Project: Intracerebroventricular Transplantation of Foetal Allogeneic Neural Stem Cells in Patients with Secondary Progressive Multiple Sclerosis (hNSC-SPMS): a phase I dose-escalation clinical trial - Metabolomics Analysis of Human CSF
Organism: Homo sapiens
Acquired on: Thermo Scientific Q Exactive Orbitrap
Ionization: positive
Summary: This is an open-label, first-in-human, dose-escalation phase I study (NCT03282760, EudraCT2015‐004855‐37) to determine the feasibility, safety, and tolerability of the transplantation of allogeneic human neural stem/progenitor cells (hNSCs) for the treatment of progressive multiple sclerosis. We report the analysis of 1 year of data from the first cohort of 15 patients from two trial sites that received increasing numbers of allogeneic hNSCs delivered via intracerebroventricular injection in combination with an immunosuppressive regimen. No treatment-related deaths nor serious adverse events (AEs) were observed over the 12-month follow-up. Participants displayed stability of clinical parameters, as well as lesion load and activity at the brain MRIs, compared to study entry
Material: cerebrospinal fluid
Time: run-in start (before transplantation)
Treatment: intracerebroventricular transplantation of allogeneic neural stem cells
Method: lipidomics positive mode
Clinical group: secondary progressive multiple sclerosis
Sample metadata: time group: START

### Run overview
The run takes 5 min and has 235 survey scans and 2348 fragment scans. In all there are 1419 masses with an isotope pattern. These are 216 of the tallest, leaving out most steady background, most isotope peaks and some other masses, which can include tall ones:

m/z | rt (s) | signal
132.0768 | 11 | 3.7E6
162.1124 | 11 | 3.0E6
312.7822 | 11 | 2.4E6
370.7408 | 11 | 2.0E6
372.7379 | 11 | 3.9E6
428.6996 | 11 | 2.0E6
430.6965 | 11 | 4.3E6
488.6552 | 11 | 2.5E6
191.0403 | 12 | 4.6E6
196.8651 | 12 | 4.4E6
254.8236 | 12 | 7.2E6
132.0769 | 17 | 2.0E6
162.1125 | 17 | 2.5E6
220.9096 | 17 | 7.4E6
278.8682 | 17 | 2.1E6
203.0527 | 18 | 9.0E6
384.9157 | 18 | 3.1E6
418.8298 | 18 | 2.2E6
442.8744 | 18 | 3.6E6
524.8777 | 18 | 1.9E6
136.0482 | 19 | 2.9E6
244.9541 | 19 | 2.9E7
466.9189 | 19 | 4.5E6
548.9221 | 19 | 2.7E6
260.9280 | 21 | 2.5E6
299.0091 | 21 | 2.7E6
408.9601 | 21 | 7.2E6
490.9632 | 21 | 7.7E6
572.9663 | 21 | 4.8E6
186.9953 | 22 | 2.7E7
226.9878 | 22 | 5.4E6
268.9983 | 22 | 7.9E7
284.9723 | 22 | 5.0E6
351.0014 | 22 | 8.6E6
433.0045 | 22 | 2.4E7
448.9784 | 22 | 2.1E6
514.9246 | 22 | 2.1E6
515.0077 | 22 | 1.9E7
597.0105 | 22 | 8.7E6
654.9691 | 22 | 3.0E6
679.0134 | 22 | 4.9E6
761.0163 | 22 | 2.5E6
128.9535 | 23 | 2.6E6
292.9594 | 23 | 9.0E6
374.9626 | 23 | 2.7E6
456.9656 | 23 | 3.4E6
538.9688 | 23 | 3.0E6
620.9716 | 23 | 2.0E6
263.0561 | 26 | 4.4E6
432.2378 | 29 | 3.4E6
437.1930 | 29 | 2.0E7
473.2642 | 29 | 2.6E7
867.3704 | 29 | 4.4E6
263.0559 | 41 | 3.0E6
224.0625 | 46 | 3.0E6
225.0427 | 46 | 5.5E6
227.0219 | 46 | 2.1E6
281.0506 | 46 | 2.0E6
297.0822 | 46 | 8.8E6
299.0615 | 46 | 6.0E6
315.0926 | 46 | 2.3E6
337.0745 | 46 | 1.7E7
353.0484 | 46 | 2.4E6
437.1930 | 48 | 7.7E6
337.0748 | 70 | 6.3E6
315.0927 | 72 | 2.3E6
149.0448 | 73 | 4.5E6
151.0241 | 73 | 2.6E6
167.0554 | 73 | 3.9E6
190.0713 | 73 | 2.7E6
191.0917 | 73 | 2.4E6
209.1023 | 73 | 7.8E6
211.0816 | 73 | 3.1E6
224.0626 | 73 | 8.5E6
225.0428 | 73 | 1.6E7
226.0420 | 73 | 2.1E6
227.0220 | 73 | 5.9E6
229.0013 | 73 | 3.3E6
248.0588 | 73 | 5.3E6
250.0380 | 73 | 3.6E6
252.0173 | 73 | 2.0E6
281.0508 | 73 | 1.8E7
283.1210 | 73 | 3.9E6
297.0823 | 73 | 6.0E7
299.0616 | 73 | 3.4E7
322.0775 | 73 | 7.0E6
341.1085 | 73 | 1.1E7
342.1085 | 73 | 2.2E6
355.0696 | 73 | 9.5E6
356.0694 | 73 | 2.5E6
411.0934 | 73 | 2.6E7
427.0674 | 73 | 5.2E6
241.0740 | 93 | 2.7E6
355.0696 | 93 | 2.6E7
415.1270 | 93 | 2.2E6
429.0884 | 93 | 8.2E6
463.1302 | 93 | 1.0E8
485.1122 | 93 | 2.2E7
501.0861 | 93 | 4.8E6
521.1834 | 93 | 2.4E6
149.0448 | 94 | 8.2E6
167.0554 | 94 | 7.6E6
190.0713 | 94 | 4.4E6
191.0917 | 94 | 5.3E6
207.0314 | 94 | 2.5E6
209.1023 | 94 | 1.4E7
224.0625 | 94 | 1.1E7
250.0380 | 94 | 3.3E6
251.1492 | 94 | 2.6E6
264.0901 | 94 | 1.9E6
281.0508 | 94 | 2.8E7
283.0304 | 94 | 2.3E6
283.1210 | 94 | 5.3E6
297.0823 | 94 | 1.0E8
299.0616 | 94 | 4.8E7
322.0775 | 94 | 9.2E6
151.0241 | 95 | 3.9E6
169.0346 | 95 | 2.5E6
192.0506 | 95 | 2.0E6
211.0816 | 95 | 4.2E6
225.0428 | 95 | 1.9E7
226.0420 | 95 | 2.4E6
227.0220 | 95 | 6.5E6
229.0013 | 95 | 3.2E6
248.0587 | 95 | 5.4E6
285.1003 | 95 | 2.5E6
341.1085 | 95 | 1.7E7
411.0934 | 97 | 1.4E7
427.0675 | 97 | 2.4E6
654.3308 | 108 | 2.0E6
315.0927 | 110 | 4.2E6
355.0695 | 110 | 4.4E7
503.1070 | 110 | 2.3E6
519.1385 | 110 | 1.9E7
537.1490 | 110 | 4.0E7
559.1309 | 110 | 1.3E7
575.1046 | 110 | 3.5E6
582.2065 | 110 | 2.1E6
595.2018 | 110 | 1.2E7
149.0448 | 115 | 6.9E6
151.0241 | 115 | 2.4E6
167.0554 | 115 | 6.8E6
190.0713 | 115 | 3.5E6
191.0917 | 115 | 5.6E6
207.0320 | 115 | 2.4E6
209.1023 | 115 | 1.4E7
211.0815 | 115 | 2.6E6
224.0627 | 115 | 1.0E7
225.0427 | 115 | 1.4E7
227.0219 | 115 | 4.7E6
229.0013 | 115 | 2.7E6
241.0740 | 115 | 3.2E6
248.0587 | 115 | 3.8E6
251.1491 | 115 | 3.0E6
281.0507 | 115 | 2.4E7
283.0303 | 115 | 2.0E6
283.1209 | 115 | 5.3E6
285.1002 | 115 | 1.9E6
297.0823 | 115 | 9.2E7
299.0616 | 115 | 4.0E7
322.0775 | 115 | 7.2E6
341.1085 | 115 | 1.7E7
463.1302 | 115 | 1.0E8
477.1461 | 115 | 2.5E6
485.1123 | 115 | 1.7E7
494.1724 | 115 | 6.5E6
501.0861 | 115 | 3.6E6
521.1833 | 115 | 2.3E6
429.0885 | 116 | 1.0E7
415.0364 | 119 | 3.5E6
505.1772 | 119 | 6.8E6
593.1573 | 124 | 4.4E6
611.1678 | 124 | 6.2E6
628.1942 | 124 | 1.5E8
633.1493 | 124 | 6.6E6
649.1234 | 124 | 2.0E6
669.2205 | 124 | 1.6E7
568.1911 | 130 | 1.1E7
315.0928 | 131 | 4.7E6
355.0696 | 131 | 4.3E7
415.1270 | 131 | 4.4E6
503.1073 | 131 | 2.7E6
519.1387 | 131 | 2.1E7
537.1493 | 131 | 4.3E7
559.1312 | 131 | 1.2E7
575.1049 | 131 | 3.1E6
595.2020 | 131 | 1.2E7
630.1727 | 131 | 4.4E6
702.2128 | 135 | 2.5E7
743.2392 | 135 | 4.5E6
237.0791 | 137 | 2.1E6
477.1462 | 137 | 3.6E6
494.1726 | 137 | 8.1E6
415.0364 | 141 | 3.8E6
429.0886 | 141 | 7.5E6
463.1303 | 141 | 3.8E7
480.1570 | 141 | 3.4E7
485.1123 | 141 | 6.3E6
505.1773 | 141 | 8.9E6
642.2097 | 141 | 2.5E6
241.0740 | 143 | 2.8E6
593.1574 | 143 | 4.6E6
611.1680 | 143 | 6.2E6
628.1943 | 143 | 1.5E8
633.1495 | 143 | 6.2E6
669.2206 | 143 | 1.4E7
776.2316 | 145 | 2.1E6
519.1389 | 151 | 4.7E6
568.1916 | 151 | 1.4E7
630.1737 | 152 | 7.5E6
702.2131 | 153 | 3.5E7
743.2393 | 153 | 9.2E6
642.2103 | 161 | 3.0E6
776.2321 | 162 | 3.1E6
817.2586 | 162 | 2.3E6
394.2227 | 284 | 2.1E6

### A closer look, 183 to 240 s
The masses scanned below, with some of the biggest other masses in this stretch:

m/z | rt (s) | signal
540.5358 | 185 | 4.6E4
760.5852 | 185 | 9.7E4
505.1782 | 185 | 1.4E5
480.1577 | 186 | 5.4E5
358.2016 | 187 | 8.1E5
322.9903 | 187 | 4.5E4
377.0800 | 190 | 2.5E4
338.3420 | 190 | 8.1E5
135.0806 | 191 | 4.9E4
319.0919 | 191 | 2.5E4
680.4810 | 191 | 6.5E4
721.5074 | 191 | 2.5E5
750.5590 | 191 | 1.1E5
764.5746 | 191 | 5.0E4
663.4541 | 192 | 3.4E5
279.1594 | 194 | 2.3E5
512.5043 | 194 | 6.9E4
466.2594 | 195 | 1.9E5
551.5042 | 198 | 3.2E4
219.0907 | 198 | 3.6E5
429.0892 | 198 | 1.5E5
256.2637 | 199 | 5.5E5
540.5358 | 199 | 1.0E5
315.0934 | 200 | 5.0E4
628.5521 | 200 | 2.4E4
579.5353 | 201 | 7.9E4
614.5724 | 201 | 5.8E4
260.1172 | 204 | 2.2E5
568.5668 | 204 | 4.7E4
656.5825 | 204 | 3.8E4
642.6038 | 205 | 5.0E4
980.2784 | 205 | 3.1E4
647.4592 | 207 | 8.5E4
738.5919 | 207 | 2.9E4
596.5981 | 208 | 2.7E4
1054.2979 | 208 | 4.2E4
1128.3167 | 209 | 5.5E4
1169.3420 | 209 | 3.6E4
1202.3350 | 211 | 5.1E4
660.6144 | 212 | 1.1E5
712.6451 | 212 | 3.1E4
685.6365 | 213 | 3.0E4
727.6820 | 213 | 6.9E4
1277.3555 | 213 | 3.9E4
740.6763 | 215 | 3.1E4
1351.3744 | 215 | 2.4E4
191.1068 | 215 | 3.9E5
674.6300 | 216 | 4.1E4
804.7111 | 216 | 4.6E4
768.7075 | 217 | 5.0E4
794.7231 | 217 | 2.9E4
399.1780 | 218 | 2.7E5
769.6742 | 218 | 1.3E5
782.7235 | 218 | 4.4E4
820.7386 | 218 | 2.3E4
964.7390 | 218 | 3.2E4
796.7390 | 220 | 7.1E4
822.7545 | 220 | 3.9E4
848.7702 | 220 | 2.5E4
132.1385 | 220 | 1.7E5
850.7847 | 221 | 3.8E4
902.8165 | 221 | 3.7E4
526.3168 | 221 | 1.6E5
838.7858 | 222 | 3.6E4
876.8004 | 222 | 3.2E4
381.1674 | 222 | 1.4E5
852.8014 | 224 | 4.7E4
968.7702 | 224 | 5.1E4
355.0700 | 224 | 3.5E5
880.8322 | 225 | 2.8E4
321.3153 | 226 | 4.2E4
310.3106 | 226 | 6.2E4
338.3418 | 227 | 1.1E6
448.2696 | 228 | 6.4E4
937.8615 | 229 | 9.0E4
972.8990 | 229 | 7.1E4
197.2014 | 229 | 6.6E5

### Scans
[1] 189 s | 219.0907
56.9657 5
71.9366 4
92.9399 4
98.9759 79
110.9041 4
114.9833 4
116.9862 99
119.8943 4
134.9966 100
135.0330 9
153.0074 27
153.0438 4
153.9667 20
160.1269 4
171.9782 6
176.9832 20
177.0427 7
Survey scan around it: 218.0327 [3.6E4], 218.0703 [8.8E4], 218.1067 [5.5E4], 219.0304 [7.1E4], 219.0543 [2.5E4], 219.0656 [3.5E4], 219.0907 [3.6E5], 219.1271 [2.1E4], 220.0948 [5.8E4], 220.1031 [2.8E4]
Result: Reads as calcium adduct ion (CaC8H19O4+). (p = 0.91)

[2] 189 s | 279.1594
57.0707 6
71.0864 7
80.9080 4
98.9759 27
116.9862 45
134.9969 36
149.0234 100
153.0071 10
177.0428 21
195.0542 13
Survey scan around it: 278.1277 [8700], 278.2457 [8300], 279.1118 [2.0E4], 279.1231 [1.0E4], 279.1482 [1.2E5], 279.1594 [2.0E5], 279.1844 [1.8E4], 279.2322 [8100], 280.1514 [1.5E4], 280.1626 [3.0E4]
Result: [M+H]+ of C16H22O4; best candidate, uncertain: MEHP, CCCCC(CC)COC(=O)c1ccccc1C(=O)O. Much of the strong signal is not assigned to this ion.

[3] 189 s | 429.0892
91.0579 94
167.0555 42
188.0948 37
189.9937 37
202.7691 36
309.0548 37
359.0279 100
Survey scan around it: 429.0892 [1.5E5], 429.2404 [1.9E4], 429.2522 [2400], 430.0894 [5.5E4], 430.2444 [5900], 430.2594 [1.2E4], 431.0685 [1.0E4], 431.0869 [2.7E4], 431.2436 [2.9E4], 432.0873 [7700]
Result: Likely siloxane background ion. This scan alone may not settle the call. (p = 0.93)

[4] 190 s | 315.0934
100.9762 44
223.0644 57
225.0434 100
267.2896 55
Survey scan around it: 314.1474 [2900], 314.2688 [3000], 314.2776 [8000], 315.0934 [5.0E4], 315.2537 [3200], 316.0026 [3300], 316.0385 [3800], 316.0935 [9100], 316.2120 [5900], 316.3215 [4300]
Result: Likely siloxane background ion. This scan alone may not settle the call. (p = 0.93)

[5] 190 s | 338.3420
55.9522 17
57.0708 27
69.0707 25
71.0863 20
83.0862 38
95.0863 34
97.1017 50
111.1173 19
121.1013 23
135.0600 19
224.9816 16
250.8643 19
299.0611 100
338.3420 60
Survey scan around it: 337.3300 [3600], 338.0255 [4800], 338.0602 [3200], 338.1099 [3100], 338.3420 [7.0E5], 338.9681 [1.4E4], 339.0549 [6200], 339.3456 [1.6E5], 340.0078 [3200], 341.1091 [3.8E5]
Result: The ion is C22H44NO+. (p = 0.98). Likely class: Fatty Acyls.
Peaks: 338.3420 = C22H44NO+ (precursor); 121.1013 = C9H13+; 111.1173 = C8H15+; 97.1017 = C7H13+; 95.0863 = C7H11+; 83.0862 = C6H11+; 71.0863 = C5H11+; 69.0707 = C5H9+; 57.0708 = C4H9+

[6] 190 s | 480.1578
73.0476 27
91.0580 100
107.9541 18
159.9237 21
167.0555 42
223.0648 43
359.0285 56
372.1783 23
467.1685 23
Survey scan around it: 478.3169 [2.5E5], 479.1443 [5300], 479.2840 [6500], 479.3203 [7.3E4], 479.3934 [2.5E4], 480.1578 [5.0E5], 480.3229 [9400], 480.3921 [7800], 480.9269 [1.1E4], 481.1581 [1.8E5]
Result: Likely siloxane background ion. (p = 0.95)

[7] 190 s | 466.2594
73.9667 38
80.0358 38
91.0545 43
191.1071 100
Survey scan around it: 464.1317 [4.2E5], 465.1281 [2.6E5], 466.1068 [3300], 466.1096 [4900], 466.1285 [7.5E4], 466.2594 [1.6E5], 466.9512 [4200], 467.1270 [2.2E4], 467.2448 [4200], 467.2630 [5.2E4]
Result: Ion formula probably C28H36NO5+. (p = 0.62).
Peaks: 191.1071 = C12H15O2+; 91.0545 = C7H7+

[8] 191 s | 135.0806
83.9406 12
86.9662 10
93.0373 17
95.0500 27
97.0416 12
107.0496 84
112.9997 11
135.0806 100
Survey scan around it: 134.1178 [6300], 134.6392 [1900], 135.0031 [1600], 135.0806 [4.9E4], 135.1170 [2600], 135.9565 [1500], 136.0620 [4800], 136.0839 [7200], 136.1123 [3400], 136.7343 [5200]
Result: The ion is C9H11O+. This scan alone may not settle the call. (p = 0.97).
Peaks: 135.0806 = C9H11O+ (precursor); 107.0496 = C7H7O+ (loss of C2H4); 95.0500 = C6H7O+ (loss of C3H4)

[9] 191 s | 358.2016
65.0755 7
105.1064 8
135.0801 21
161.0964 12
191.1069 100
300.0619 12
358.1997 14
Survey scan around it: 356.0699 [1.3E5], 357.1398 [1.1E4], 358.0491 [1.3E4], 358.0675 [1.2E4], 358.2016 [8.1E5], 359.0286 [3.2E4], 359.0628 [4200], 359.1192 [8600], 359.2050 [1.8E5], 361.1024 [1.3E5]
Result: Likely Bisphenol A diglycidyl ether, CC(C)(c1ccc(OCC2CO2)cc1)c1ccc(OCC2CO2)cc1 (C21H24O4, [M+NH4]+). (p = 0.88). Likely class: Benzene and substituted derivatives.
Structure candidates for C21H24O4 [M+NH4]+, most likely first: 88% Bisphenol A diglycidyl ether, CC(C)(c1ccc(OCC2CO2)cc1)c1ccc(OCC2CO2)cc1; 12% none of these
Peaks: 358.1997 = C21H28NO4+ (precursor); 191.1069 = C12H15O2+; 161.0964 = C11H13O+; 135.0801 = C9H11O+

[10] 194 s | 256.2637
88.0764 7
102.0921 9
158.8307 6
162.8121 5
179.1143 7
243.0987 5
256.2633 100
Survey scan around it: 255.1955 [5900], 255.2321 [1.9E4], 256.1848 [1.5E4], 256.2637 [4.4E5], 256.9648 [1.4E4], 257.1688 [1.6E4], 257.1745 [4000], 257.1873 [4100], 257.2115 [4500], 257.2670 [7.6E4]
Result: The ion is C16H34NO+.

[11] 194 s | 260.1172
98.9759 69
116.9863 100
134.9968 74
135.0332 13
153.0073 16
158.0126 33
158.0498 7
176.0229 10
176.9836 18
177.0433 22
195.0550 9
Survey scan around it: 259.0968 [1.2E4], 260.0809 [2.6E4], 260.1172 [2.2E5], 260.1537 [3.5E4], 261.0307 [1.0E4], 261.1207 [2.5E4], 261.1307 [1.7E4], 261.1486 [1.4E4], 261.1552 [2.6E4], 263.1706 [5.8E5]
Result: Reads as calcium adduct ion (CaC10H22NO4+). (p = 0.93)

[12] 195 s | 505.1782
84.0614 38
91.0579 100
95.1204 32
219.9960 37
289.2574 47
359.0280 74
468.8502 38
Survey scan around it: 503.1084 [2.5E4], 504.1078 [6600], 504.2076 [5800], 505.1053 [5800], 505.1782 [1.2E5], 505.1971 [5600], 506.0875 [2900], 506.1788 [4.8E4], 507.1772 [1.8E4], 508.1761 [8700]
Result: Likely siloxane background ion. This scan alone may not settle the call. (p = 0.93)

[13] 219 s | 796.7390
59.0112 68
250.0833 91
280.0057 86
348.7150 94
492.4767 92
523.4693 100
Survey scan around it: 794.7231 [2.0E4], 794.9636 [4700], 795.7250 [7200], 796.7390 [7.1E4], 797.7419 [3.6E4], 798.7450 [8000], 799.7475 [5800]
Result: Ion formula probably C49H98NO6+.

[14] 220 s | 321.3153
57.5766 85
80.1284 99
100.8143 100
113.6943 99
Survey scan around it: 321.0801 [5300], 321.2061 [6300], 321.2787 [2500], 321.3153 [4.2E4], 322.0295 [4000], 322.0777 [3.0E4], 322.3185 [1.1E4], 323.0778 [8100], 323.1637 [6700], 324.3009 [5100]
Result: Ion formula probably C22H41O+. Another ion of the same compound would help confirm this. Much of the strong signal is not assigned to this ion.

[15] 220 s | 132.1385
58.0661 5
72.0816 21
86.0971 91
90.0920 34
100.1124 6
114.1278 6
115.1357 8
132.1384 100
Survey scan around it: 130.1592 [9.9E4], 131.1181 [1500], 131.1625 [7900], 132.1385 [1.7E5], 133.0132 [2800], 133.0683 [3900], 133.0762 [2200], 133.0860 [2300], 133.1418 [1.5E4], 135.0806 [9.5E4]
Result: Ion C7H18NO+, likely [M+H]+ of C7H17NO; structure open. (p = 0.79). Likely class: Organonitrogen compounds.
Structure candidates for C7H17NO [M+H]+, most likely first: 13% N-methyl-N-propylpropan-1-amine oxide, CCC[N+](C)([O-])CCC (in silico); 87% none of these
Peaks: 132.1384 = C7H18NO+ (precursor); 114.1278 = C7H16N+ (loss of H2O); 100.1124 = C6H14N+ (loss of CH4O); 90.0920 = C4H12NO+ (loss of C3H6); 86.0971 = C5H12N+ (loss of C2H6O); 72.0816 = C4H10N+ (loss of C3H8O); 58.0661 = C3H8N+ (loss of C4H10O)

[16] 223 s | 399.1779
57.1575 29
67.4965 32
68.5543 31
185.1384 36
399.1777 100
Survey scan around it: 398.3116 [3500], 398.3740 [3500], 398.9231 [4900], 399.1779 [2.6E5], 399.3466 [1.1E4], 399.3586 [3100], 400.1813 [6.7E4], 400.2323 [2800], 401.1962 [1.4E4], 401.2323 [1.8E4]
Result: Ion formula probably C21H28NaO6+. Another ion of the same compound would help confirm this. Much of the strong signal is not assigned to this ion.

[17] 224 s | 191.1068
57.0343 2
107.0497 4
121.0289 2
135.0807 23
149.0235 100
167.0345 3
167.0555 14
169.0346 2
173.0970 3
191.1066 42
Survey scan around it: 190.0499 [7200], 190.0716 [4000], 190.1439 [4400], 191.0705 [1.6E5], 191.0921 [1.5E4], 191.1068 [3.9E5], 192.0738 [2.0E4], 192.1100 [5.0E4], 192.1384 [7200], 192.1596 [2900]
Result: The ion is C12H15O2+. Another ion of the same compound would help confirm this. Much of the strong signal is not assigned to this ion.

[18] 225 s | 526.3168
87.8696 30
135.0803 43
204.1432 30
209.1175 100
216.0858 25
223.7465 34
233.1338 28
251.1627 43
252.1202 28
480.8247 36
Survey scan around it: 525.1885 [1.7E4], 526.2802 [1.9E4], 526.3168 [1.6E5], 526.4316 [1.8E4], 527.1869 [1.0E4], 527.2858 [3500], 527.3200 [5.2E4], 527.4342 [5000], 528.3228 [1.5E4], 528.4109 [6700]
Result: Ion formula probably C31H44NO6+. This scan alone may not settle the call.

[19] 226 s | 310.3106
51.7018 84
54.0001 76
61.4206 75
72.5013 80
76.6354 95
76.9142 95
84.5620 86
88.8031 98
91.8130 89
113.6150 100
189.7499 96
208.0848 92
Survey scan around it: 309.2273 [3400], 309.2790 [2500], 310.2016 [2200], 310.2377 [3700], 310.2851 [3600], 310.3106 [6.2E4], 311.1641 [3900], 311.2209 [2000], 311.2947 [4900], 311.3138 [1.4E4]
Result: Ion formula probably C20H40NO+. Much of the strong signal is not assigned to this ion.

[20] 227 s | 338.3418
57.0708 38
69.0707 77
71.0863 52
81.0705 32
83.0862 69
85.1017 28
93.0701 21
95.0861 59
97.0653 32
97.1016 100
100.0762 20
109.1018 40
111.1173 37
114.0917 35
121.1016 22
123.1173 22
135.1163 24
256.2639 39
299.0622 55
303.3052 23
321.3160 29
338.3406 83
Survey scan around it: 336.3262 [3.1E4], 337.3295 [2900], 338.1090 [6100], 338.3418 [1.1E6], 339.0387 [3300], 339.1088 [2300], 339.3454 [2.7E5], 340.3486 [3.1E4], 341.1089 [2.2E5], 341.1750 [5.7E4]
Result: Level 3: C22H43NO | [M+H]+ | FA 22:1 amide or isomer. The chain is known only by its carbons and double bonds. (fatty acid amide).
Peaks: 338.3406 = C22H44NO+ (precursor); 321.3160 = C22H41O+ (loss of NH3); 303.3052 = C22H39+ (loss of H2O + NH3); 256.2639 = C16H34NO+ (loss of C6H10); 121.1016 = C9H13+; 114.0917 = C6H12NO+; 111.1173 = C8H15+; 109.1018 = C8H13+; 100.0762 = C5H10NO+; 97.1016 = C7H13+; 95.0861 = C7H11+; 93.0701 = C7H9+; 83.0862 = C6H11+; 81.0705 = C6H9+; 71.0863 = C5H11+; 69.0707 = C5H9+; 57.0708 = C4H9+

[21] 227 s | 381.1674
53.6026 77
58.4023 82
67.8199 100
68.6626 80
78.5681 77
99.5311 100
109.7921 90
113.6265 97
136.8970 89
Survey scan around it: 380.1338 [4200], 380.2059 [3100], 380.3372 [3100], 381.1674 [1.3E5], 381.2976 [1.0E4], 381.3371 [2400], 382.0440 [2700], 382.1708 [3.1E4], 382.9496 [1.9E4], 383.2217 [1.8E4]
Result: The ion is C21H26NaO5+. Another ion of the same compound would help confirm this. Much of the strong signal is not assigned to this ion.

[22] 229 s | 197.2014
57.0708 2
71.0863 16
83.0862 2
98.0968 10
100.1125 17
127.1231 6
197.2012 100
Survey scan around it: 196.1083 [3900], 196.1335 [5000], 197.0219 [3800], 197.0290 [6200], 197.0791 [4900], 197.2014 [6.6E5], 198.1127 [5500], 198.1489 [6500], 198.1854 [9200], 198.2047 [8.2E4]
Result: The ion is C12H25N2+. (p = 0.99).
Peaks: 197.2012 = C12H25N2+ (precursor); 127.1231 = C7H15N2+ (loss of C5H10); 100.1125 = C6H14N+ (loss of C6H11N); 98.0968 = C6H12N+ (loss of C6H13N); 83.0862 = C6H11+; 71.0863 = C5H11+; 57.0708 = C4H9+

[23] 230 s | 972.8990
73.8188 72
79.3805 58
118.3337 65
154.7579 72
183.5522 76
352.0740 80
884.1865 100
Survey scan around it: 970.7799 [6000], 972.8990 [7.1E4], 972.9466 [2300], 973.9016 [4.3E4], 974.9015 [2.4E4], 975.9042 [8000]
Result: Ion formula probably C62H118NO6+. This scan alone may not settle the call. Much of the strong signal is not assigned to this ion.

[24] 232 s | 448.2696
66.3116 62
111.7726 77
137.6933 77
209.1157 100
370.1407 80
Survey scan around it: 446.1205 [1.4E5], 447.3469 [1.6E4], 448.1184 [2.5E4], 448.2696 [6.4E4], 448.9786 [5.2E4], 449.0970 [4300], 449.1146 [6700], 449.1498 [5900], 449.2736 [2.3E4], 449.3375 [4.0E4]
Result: Ion formula probably C25H38NO6+. This scan alone may not settle the call. Much of the strong signal is not assigned to this ion.

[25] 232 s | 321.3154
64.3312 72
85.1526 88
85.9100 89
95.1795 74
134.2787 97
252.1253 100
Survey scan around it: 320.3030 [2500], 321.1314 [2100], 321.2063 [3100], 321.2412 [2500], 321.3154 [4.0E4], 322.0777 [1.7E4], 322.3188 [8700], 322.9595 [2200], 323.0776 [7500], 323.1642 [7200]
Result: The ion is C22H41O+. Another ion of the same compound would help confirm this. Much of the strong signal is not assigned to this ion.

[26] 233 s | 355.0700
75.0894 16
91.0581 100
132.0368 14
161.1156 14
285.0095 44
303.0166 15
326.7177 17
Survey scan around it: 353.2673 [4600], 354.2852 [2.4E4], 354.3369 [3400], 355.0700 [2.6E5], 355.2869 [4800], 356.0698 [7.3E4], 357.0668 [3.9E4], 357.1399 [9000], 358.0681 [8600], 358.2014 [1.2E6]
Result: Likely siloxane background ion. (p = 0.95)

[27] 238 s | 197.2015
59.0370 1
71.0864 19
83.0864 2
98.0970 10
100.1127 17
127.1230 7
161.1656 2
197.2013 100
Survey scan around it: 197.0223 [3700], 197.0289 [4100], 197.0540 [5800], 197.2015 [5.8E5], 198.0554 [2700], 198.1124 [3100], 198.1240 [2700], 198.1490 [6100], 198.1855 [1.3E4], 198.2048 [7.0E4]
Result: The ion is C12H25N2+. (p = 0.99).
Peaks: 197.2013 = C12H25N2+ (precursor); 127.1230 = C7H15N2+ (loss of C5H10); 100.1127 = C6H14N+ (loss of C6H11N); 98.0970 = C6H12N+ (loss of C6H13N); 83.0864 = C6H11+; 71.0864 = C5H11+

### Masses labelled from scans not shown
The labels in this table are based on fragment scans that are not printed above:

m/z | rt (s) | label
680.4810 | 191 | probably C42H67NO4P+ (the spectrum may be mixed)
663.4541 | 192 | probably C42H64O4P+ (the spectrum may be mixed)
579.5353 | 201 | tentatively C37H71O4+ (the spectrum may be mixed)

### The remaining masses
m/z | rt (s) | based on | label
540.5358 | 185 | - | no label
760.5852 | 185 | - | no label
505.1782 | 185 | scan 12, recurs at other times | probably a siloxane background ion (perhaps background, or a peak's tail)
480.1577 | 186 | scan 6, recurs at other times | probably a siloxane background ion (perhaps background, or a peak's tail)
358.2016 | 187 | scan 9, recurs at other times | likely Bisphenol A diglycidyl ether, C21H24O4 [M+NH4]+, usually a lab contaminant (perhaps background, or a peak's tail)
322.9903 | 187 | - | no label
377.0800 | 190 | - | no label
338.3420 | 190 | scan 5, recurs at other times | C22H44NO+ (perhaps background, or a peak's tail)
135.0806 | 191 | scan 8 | probably C9H11O+
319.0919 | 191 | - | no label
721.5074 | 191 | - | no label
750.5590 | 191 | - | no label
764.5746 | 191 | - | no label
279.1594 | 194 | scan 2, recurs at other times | tentatively MEHP, C16H22O4 [M+H]+ (the spectrum may be mixed), usually a lab contaminant (perhaps background, or a peak's tail)
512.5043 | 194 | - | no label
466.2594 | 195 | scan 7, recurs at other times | tentatively C28H36NO5+ (perhaps background, or a peak's tail)
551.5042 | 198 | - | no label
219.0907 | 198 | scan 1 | probably a calcium adduct ion
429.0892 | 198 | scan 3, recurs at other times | probably a siloxane background ion (perhaps background, or a peak's tail)
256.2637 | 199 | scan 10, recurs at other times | probably C16H34NO+ (perhaps background, or a peak's tail)
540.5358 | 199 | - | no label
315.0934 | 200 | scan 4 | probably a siloxane background ion
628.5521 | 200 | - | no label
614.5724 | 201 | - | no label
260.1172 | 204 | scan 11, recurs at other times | probably a calcium adduct ion (perhaps background, or a peak's tail)
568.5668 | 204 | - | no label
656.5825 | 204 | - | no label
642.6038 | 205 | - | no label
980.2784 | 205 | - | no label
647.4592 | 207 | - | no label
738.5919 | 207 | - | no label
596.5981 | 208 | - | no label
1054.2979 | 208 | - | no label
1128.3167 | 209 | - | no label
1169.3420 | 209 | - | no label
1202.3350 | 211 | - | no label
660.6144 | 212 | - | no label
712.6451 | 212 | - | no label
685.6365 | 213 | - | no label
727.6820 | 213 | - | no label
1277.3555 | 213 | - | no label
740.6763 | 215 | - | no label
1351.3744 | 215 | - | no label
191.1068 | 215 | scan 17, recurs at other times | probably C12H15O2+ (the spectrum may be mixed) (perhaps background, or a peak's tail)
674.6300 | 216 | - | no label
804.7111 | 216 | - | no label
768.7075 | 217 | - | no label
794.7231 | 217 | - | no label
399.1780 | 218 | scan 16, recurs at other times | tentatively C21H28NaO6+ (the spectrum may be mixed) (perhaps background, or a peak's tail)
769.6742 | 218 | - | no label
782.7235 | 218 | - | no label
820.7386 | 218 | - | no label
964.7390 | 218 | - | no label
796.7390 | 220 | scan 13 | tentatively C49H98NO6+
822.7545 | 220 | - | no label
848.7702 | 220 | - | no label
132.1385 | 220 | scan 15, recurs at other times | probably C7H17NO [M+H]+ (perhaps background, or a peak's tail)
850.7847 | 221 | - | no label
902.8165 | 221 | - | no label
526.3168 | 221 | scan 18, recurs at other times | tentatively C31H44NO6+ (perhaps background, or a peak's tail)
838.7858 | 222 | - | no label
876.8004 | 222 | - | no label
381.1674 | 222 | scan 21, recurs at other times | probably C21H26NaO5+ (the spectrum may be mixed) (perhaps background, or a peak's tail)
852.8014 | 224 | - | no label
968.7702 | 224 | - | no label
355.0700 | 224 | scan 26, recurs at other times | probably a siloxane background ion (perhaps background, or a peak's tail)
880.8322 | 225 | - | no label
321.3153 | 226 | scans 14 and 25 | tentatively C22H41O+ (the spectrum may be mixed)
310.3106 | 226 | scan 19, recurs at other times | tentatively C20H40NO+ (the spectrum may be mixed) (perhaps background, or a peak's tail)
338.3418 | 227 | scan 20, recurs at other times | tentatively FA 22:1 amide or an isomer, C22H43NO [M+H]+, usually a lab contaminant (perhaps background, or a peak's tail)
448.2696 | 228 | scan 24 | tentatively C25H38NO6+ (the spectrum may be mixed)
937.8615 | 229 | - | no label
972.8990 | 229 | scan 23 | tentatively C62H118NO6+ (the spectrum may be mixed)
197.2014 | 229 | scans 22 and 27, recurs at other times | C12H25N2+ (perhaps background, or a peak's tail)